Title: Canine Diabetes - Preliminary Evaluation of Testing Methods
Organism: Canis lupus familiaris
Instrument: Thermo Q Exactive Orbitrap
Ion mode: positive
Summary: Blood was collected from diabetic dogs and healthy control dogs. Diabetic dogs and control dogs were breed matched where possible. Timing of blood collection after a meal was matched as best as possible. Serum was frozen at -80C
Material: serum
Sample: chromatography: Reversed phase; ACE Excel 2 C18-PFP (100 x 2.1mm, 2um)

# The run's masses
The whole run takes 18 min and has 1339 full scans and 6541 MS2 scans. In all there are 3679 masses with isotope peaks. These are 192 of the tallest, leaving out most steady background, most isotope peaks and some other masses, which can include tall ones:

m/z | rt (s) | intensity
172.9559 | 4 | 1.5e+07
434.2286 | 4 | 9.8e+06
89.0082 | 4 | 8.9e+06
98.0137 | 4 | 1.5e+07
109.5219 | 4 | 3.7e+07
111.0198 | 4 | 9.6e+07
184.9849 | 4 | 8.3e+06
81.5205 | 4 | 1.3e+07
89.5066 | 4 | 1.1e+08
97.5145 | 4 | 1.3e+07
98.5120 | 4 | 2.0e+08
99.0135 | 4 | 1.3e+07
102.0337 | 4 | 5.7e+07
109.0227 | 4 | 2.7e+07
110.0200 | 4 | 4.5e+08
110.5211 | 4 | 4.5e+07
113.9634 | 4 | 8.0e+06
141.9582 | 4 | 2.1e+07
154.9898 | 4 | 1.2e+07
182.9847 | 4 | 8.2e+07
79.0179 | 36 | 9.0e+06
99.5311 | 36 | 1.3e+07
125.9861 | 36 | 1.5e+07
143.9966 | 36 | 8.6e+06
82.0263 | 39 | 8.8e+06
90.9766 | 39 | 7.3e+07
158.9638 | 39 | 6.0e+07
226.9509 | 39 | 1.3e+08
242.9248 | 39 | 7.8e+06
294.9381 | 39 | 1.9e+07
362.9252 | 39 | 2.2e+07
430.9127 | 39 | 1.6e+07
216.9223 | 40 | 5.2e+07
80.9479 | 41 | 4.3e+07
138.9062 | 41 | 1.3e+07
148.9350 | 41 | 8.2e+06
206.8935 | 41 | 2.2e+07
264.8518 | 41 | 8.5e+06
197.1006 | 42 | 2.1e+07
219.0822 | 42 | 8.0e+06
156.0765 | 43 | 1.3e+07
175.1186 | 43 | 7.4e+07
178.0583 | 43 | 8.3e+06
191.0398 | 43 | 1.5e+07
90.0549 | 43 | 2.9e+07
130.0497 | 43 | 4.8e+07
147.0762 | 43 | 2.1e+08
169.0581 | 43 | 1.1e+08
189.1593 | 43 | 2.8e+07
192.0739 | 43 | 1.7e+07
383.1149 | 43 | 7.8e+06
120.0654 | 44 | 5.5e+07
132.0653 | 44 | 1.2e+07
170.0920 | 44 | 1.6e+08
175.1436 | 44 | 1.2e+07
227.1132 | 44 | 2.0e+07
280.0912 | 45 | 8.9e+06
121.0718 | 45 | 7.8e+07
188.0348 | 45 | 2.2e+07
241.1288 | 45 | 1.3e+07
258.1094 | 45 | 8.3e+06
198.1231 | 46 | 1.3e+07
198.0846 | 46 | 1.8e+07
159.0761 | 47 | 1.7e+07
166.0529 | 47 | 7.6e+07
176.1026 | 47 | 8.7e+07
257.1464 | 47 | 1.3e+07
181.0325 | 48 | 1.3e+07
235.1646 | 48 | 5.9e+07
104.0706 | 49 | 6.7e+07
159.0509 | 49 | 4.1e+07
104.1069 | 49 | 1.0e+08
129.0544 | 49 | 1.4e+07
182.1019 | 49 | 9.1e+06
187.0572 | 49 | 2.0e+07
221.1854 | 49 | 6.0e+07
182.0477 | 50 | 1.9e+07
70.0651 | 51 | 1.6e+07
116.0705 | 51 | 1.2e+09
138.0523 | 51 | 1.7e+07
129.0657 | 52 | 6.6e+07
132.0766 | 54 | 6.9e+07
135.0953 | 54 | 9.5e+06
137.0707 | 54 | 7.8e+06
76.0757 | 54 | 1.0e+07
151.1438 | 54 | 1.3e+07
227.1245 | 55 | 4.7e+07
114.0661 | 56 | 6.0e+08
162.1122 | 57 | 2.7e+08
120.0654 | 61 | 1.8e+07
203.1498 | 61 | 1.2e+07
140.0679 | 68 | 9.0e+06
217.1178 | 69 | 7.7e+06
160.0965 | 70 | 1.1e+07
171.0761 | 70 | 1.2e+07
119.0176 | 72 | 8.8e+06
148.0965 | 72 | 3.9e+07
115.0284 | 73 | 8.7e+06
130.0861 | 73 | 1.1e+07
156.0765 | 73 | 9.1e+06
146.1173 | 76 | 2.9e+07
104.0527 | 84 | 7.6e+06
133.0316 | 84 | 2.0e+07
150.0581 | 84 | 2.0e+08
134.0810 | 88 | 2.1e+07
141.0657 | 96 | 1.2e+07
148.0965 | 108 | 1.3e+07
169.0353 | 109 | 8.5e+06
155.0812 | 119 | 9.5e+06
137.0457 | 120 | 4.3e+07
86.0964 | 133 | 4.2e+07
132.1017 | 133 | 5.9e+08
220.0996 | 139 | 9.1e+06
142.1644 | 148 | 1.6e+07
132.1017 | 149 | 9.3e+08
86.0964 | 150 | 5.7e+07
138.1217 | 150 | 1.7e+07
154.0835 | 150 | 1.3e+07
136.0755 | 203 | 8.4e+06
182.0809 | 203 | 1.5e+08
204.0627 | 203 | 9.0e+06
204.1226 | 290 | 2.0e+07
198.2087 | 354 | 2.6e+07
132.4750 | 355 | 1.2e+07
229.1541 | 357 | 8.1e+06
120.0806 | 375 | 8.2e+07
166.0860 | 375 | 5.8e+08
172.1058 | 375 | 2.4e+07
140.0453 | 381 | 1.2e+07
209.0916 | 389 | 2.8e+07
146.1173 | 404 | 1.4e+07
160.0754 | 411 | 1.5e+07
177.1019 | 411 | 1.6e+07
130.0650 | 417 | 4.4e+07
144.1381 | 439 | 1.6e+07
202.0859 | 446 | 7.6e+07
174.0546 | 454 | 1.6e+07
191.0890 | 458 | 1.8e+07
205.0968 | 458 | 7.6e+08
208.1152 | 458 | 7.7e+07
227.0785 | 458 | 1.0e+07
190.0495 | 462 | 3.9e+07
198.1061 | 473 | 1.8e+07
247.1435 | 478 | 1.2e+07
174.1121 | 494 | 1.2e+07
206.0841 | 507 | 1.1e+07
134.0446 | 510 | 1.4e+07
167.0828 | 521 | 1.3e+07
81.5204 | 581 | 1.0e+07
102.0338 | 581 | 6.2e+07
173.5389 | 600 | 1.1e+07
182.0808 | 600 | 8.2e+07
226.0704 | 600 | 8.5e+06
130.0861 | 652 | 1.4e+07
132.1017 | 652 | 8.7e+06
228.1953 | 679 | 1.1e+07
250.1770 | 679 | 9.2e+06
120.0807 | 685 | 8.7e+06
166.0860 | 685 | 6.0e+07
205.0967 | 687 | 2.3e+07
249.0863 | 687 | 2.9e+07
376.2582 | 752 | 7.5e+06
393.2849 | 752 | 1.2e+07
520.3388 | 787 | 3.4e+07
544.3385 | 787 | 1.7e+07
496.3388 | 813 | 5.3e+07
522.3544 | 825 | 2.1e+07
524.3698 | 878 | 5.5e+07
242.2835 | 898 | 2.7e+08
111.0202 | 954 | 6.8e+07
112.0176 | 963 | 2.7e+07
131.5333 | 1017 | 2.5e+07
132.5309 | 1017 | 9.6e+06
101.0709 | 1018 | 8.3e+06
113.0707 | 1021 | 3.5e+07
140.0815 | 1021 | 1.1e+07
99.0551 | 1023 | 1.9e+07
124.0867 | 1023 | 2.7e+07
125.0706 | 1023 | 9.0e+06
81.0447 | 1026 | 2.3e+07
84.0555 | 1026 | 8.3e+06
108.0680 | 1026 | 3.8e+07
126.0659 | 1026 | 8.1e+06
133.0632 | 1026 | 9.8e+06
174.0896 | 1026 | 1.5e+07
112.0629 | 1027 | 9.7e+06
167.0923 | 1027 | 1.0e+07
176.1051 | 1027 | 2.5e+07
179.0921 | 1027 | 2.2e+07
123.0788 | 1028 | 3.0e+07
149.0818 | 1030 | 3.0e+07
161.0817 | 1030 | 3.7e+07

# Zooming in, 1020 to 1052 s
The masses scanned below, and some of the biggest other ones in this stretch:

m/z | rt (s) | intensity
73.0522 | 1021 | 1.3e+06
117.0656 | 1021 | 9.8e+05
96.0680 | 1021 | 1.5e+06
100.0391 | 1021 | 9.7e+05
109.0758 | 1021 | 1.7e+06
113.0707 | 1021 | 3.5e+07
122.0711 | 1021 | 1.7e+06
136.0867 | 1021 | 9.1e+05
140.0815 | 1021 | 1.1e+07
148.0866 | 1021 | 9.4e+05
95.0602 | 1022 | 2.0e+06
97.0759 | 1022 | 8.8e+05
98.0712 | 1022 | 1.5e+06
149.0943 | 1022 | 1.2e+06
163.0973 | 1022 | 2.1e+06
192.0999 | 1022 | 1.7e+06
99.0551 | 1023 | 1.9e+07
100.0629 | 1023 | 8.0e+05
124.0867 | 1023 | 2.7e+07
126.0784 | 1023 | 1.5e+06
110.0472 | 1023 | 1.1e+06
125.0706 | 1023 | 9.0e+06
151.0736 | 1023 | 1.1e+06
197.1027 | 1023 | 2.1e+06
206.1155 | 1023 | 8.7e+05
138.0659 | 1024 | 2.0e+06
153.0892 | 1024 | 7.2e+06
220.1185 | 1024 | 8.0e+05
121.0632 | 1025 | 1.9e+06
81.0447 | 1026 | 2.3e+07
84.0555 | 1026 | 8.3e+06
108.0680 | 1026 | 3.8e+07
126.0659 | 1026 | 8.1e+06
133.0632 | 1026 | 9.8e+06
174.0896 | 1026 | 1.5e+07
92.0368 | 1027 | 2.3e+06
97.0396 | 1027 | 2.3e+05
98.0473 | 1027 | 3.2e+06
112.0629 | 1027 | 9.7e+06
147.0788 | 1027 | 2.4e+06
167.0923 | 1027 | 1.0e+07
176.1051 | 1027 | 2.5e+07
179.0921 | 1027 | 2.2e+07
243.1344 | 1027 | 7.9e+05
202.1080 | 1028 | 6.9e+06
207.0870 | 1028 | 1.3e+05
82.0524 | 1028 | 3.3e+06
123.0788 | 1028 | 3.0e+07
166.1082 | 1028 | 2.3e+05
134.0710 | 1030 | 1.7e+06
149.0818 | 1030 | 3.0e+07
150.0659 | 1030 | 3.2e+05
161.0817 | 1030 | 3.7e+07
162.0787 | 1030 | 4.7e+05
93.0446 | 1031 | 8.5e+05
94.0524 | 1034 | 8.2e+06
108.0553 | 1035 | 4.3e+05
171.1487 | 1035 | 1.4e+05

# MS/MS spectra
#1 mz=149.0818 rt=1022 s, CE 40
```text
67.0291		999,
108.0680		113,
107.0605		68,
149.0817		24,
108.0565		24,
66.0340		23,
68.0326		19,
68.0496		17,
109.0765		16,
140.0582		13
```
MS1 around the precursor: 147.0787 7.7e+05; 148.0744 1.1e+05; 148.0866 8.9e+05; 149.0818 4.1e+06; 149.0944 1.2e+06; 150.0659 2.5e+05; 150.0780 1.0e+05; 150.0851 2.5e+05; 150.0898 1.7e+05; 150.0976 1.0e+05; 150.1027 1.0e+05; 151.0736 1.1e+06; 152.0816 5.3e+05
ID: Ion formula C7H9N4+; adduct and structure open.
Annotated peaks:
- 149.0817 C7H9N4+ precursor
- 108.0680 C6H8N2+•
- 107.0605 C6H7N2+ (CH2N2 lost)
- 67.0291 C3H3N2+ (C4H6N2 lost)

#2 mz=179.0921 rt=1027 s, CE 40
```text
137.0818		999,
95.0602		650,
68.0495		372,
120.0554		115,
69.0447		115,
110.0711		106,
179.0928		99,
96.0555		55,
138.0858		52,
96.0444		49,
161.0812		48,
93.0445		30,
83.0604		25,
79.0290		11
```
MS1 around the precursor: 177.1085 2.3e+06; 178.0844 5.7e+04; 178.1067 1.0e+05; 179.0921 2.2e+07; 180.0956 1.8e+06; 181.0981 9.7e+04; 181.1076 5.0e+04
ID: Ion C8H11N4O+, likely [M+H]+ of C8H10N4O; structure open.
Annotated peaks:
- 179.0928 C8H11N4O+ precursor
- 161.0812 C8H9N4+ (H2O lost)
- 137.0818 C6H9N4+ (C2H2O lost)
- 120.0554 C6H6N3+ (C2H5NO lost)
- 110.0711 C5H8N3+ (C3H3NO lost)
- 96.0555 C4H6N3+ (C4H5NO lost)
- 96.0444 C5H6NO+ (C3H5N3 lost)
- 95.0602 C5H7N2+ (C3H4N2O lost)
- 69.0447 C3H5N2+
- 68.0495 C4H6N+

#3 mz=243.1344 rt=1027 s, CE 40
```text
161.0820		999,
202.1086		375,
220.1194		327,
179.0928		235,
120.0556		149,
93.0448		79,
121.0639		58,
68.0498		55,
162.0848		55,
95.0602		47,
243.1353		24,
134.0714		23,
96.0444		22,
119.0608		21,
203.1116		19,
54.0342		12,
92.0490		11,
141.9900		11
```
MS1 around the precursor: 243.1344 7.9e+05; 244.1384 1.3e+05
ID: Ion formula C12H15N6+; adduct and structure open. This ion alone may not settle the call.
Annotated peaks:
- 243.1353 C12H15N6+ precursor
- 202.1086 C10H12N5+ (C2H3N lost)
- 161.0820 C8H9N4+ (C4H6N2 lost)
- 120.0556 C6H6N3+
- 95.0602 C5H7N2+
- 93.0448 C5H5N2+
- 68.0498 C4H6N+

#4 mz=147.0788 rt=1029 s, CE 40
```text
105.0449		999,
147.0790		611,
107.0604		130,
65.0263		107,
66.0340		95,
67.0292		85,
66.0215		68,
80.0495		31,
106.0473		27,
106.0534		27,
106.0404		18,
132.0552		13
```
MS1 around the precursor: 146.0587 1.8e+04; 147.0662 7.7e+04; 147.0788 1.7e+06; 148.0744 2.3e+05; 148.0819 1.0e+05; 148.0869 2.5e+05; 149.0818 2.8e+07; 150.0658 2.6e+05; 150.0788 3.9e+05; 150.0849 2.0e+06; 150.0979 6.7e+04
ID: No confident match or formula.

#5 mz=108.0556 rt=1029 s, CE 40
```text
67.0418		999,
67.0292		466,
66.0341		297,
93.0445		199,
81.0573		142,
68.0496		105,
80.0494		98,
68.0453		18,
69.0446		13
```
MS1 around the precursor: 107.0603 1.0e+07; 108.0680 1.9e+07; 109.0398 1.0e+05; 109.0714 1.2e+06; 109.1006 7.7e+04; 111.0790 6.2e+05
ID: Ion formula C5H6N3+; adduct and structure open.
Annotated peaks:
- 68.0496 C4H6N+ (CN2 lost)
- 67.0292 C3H3N2+ (C2H3N lost)
- 66.0341 C4H4N+ (CH2N2 lost)

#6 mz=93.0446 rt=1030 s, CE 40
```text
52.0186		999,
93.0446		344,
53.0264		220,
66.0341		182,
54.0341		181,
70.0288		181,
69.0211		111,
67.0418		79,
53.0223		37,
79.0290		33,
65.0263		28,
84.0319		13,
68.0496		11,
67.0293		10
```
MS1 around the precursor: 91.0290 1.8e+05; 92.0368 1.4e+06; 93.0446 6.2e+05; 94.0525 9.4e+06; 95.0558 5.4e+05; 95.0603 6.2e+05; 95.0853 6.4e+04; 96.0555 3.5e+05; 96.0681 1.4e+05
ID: Ion formula C5H5N2+; adduct and structure open.
Annotated peaks:
- 93.0446 C5H5N2+ precursor
- 66.0341 C4H4N+ (HCN lost)
- 54.0341 C3H4N+ (C2HN lost)
- 52.0186 C3H2N+ (C2H3N lost)

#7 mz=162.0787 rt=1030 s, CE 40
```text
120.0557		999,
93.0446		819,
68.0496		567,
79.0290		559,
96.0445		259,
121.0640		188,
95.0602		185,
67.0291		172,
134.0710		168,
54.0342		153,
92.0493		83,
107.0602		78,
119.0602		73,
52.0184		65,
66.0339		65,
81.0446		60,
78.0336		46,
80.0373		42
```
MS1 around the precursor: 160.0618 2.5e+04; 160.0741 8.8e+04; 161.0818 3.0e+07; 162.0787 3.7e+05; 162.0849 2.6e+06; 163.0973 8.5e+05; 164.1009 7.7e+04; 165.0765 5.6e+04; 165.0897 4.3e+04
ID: No annotation. The spectrum may be mixed.

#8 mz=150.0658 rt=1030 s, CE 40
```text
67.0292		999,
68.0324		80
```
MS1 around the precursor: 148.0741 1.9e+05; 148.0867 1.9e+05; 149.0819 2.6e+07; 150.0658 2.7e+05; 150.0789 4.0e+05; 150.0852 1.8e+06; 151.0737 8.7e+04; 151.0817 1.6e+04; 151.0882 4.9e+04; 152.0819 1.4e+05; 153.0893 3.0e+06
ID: Ion C7H8N3O+, likely [M+H]+ of C7H7N3O; structure open. The spectrum may be mixed.
Annotated peaks:
- 67.0292 C3H3N2+ (C4H5NO lost)

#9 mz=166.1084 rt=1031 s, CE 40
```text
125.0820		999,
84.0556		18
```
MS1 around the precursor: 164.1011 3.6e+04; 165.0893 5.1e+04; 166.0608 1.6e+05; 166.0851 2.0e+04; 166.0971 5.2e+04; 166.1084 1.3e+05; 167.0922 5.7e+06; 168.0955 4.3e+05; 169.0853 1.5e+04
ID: Ion formula C7H12N5+; adduct and structure open.
Annotated peaks:
- 125.0820 C5H9N4+ (C2H3N lost)

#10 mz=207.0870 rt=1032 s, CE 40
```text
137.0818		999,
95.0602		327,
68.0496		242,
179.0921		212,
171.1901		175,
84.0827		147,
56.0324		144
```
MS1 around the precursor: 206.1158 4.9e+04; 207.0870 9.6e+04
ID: Tentative composition C9H11N4O2+.
Annotated peaks:
- 179.0921 C8H11N4O+ (CO lost)
- 137.0818 C6H9N4+ (C3H2O2 lost)
- 95.0602 C5H7N2+
- 68.0496 C4H6N+

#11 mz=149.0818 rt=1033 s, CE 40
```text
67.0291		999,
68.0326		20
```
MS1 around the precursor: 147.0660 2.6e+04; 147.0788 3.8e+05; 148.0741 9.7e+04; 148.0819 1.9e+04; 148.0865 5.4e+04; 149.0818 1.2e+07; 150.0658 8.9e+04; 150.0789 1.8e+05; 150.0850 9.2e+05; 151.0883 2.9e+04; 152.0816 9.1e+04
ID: Ion formula C7H9N4+; adduct and structure open.
Annotated peaks:
- 67.0291 C3H3N2+ (C4H6N2 lost)

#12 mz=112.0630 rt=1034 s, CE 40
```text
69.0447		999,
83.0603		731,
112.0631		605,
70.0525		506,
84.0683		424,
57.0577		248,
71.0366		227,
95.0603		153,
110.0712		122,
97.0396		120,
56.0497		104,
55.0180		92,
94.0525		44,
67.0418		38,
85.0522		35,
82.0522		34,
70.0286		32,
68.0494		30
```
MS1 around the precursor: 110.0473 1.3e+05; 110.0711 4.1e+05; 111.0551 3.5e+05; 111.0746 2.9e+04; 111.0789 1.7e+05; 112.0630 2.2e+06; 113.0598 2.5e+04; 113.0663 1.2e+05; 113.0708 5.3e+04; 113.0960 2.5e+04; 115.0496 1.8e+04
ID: Neutral losses: CO to 84.0683, C2H2O to 70.0525.

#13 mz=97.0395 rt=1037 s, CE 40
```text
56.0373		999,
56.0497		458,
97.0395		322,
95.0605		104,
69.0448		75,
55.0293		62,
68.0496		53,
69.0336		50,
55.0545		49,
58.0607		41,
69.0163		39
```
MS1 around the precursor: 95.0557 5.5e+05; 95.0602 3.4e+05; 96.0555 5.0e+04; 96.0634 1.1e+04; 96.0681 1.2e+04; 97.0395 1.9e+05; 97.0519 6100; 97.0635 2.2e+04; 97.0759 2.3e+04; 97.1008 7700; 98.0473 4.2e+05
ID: Tentative composition C4H5N2O+.
Annotated peaks:
- 97.0395 C4H5N2O+ precursor
- 69.0448 C3H5N2+ (CO lost)
- 55.0293 C2H3N2+ (C2H2O lost)

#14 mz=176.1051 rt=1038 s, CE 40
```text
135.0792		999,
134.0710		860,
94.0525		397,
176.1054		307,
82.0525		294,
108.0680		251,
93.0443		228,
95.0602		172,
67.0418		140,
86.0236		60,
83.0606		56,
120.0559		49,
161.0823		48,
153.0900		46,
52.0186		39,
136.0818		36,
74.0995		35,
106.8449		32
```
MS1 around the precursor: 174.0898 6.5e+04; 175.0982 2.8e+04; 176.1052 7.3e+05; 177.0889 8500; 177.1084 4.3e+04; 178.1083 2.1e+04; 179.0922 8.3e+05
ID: Not annotated.

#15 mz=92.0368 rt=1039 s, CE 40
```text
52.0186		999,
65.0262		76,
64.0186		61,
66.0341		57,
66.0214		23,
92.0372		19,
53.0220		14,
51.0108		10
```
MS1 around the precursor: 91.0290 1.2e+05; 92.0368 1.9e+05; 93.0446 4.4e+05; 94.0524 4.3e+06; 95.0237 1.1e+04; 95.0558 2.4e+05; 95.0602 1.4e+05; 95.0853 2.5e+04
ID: Not annotated.

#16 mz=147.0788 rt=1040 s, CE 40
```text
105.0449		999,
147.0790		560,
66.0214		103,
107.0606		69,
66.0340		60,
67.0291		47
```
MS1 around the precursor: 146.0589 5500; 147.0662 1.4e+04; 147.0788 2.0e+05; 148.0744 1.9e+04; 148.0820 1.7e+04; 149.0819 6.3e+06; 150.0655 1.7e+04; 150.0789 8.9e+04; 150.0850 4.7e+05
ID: No annotation.

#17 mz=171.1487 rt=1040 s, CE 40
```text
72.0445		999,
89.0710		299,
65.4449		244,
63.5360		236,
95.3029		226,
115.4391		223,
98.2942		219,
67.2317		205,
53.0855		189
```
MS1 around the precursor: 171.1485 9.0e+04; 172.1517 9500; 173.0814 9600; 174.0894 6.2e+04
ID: Ion C9H19N2O+, likely [M+H]+ of C9H18N2O; structure open. Much of the strong signal is not assigned to this ion.

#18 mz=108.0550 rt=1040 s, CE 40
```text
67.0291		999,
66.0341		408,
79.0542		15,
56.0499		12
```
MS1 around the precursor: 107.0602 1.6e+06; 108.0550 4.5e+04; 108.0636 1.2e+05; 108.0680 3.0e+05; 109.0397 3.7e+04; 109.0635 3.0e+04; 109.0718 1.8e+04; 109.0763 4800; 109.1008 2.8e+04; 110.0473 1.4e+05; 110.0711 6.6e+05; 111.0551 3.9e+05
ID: Ion formula C5H6N3+; adduct and structure open. A better scan would help confirm this. The spectrum may be mixed.
Annotated peaks:
- 67.0291 C3H3N2+ (C2H3N lost)
- 66.0341 C4H4N+ (CH2N2 lost)

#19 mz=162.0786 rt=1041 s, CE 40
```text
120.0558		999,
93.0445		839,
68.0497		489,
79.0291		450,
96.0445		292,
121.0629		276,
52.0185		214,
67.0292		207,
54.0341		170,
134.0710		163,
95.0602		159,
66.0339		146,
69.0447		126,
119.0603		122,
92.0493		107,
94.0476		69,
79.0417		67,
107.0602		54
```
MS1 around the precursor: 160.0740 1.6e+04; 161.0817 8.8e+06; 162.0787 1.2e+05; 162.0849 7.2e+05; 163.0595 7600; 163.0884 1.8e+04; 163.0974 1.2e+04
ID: Unknown. The spectrum may be mixed.

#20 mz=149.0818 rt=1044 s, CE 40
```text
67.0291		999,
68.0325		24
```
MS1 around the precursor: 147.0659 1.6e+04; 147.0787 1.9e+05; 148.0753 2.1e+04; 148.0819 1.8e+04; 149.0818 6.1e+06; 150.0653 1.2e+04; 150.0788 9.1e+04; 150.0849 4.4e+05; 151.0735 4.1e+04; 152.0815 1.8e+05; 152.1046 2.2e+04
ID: Ion formula C7H9N4+; adduct and structure open.
Annotated peaks:
- 67.0291 C3H3N2+ (C4H6N2 lost)

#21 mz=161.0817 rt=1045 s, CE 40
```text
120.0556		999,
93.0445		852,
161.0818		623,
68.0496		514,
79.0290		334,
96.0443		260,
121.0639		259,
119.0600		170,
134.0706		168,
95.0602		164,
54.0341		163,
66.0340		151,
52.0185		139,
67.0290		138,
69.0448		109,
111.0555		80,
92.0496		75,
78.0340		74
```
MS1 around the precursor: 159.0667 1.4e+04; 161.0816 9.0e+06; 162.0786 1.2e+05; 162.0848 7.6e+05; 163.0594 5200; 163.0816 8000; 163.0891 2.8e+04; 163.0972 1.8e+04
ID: Ion formula C8H9N4+; adduct and structure open.
Annotated peaks:
- 161.0818 C8H9N4+ precursor
- 134.0706 C7H8N3+ (HCN lost)
- 121.0639 C6H7N3+•
- 120.0556 C6H6N3+ (C2H3N lost)
- 119.0600 C7H7N2+ (CH2N2 lost)
- 95.0602 C5H7N2+ (C3H2N2 lost)
- 93.0445 C5H5N2+ (C3H4N2 lost)
- 92.0496 C6H6N+ (C2H3N3 lost)
- 79.0290 C4H3N2+ (C4H6N2 lost)
- 78.0340 C5H4N+ (C3H5N3 lost)
- 69.0448 C3H5N2+ (C5H4N2 lost)
- 68.0496 C4H6N+ (C4H3N3 lost)
- 67.0290 C3H3N2+ (C5H6N2 lost)
- 66.0340 C4H4N+ (C4H5N3 lost)
- 54.0341 C3H4N+
- 52.0185 C3H2N+

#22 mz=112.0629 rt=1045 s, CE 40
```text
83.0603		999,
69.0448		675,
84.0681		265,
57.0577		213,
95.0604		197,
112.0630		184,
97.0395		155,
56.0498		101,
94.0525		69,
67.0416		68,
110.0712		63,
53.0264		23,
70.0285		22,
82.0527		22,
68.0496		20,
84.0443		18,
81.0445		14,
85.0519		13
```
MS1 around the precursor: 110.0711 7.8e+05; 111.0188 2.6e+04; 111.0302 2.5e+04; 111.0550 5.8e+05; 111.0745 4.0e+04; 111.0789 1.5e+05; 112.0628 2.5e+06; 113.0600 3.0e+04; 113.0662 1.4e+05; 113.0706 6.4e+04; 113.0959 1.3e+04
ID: Neutral losses: CO to 84.0681.

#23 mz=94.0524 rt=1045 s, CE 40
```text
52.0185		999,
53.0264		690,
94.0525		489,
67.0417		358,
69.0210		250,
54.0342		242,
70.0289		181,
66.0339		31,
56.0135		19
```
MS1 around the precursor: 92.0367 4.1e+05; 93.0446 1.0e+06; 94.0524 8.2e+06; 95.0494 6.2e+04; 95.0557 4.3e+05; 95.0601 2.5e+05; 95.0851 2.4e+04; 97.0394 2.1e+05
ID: Neutral losses: HCN to 67.0417.

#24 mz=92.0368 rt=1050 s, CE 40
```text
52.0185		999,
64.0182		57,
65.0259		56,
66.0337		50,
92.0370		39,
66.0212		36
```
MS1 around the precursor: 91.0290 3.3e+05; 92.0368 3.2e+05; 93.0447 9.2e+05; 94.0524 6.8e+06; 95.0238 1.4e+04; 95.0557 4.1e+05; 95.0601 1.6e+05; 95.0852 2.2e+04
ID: No annotation.

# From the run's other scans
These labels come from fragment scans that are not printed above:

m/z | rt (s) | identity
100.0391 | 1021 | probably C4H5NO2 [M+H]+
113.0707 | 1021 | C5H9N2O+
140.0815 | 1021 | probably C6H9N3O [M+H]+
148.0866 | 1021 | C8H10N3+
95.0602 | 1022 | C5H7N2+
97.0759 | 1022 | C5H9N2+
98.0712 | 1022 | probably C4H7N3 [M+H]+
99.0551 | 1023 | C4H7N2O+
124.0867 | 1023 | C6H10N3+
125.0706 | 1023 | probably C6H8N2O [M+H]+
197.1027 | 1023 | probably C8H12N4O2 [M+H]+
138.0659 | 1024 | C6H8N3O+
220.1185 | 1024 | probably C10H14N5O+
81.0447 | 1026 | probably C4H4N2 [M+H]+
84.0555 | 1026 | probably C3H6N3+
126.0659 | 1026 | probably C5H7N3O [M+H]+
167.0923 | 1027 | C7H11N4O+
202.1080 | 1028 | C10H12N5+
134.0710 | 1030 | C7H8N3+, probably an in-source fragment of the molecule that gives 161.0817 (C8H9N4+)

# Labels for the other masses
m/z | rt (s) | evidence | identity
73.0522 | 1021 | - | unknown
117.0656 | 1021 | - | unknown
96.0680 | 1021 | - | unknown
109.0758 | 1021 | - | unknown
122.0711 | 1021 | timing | probably [M+H-H2O]+ of the molecule that gives 140.0815 (C6H9N3O)
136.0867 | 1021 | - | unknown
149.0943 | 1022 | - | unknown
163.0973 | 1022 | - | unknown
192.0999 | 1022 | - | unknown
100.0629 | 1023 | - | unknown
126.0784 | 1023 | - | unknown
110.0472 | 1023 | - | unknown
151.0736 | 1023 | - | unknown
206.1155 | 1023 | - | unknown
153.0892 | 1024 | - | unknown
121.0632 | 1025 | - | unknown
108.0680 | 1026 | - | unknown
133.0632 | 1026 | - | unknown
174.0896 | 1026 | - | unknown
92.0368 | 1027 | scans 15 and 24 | unknown
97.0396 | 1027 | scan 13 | tentatively C4H5N2O+
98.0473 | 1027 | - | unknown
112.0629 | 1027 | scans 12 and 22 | unknown
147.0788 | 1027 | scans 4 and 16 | unknown
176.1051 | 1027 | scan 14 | unknown
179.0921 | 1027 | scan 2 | probably C8H10N4O [M+H]+
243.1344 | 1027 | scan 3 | probably C12H15N6+
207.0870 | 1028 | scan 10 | tentatively C9H11N4O2+
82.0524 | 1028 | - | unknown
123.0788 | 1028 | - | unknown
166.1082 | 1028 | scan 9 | C7H12N5+
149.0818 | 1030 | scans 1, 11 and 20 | C7H9N4+
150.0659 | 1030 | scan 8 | probably C7H7N3O [M+H]+ (the spectrum may be mixed)
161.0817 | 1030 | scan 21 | C8H9N4+
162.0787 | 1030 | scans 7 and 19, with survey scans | probably an isotope peak of 161.0817
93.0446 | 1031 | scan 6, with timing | C5H5N2+, probably an in-source fragment of the molecule that gives 161.0817 (C8H9N4+)
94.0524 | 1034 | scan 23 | unknown
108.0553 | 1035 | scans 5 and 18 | C5H6N3+
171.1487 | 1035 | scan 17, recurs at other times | probably C9H18N2O [M+H]+ (the spectrum may be mixed) (perhaps background, or a peak's tail)

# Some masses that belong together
- At 1021 s, 2 masses probably come from one molecule, C6H9N3O: 140.0815 [M+H]+ and 122.0711 [M+H-H2O]+.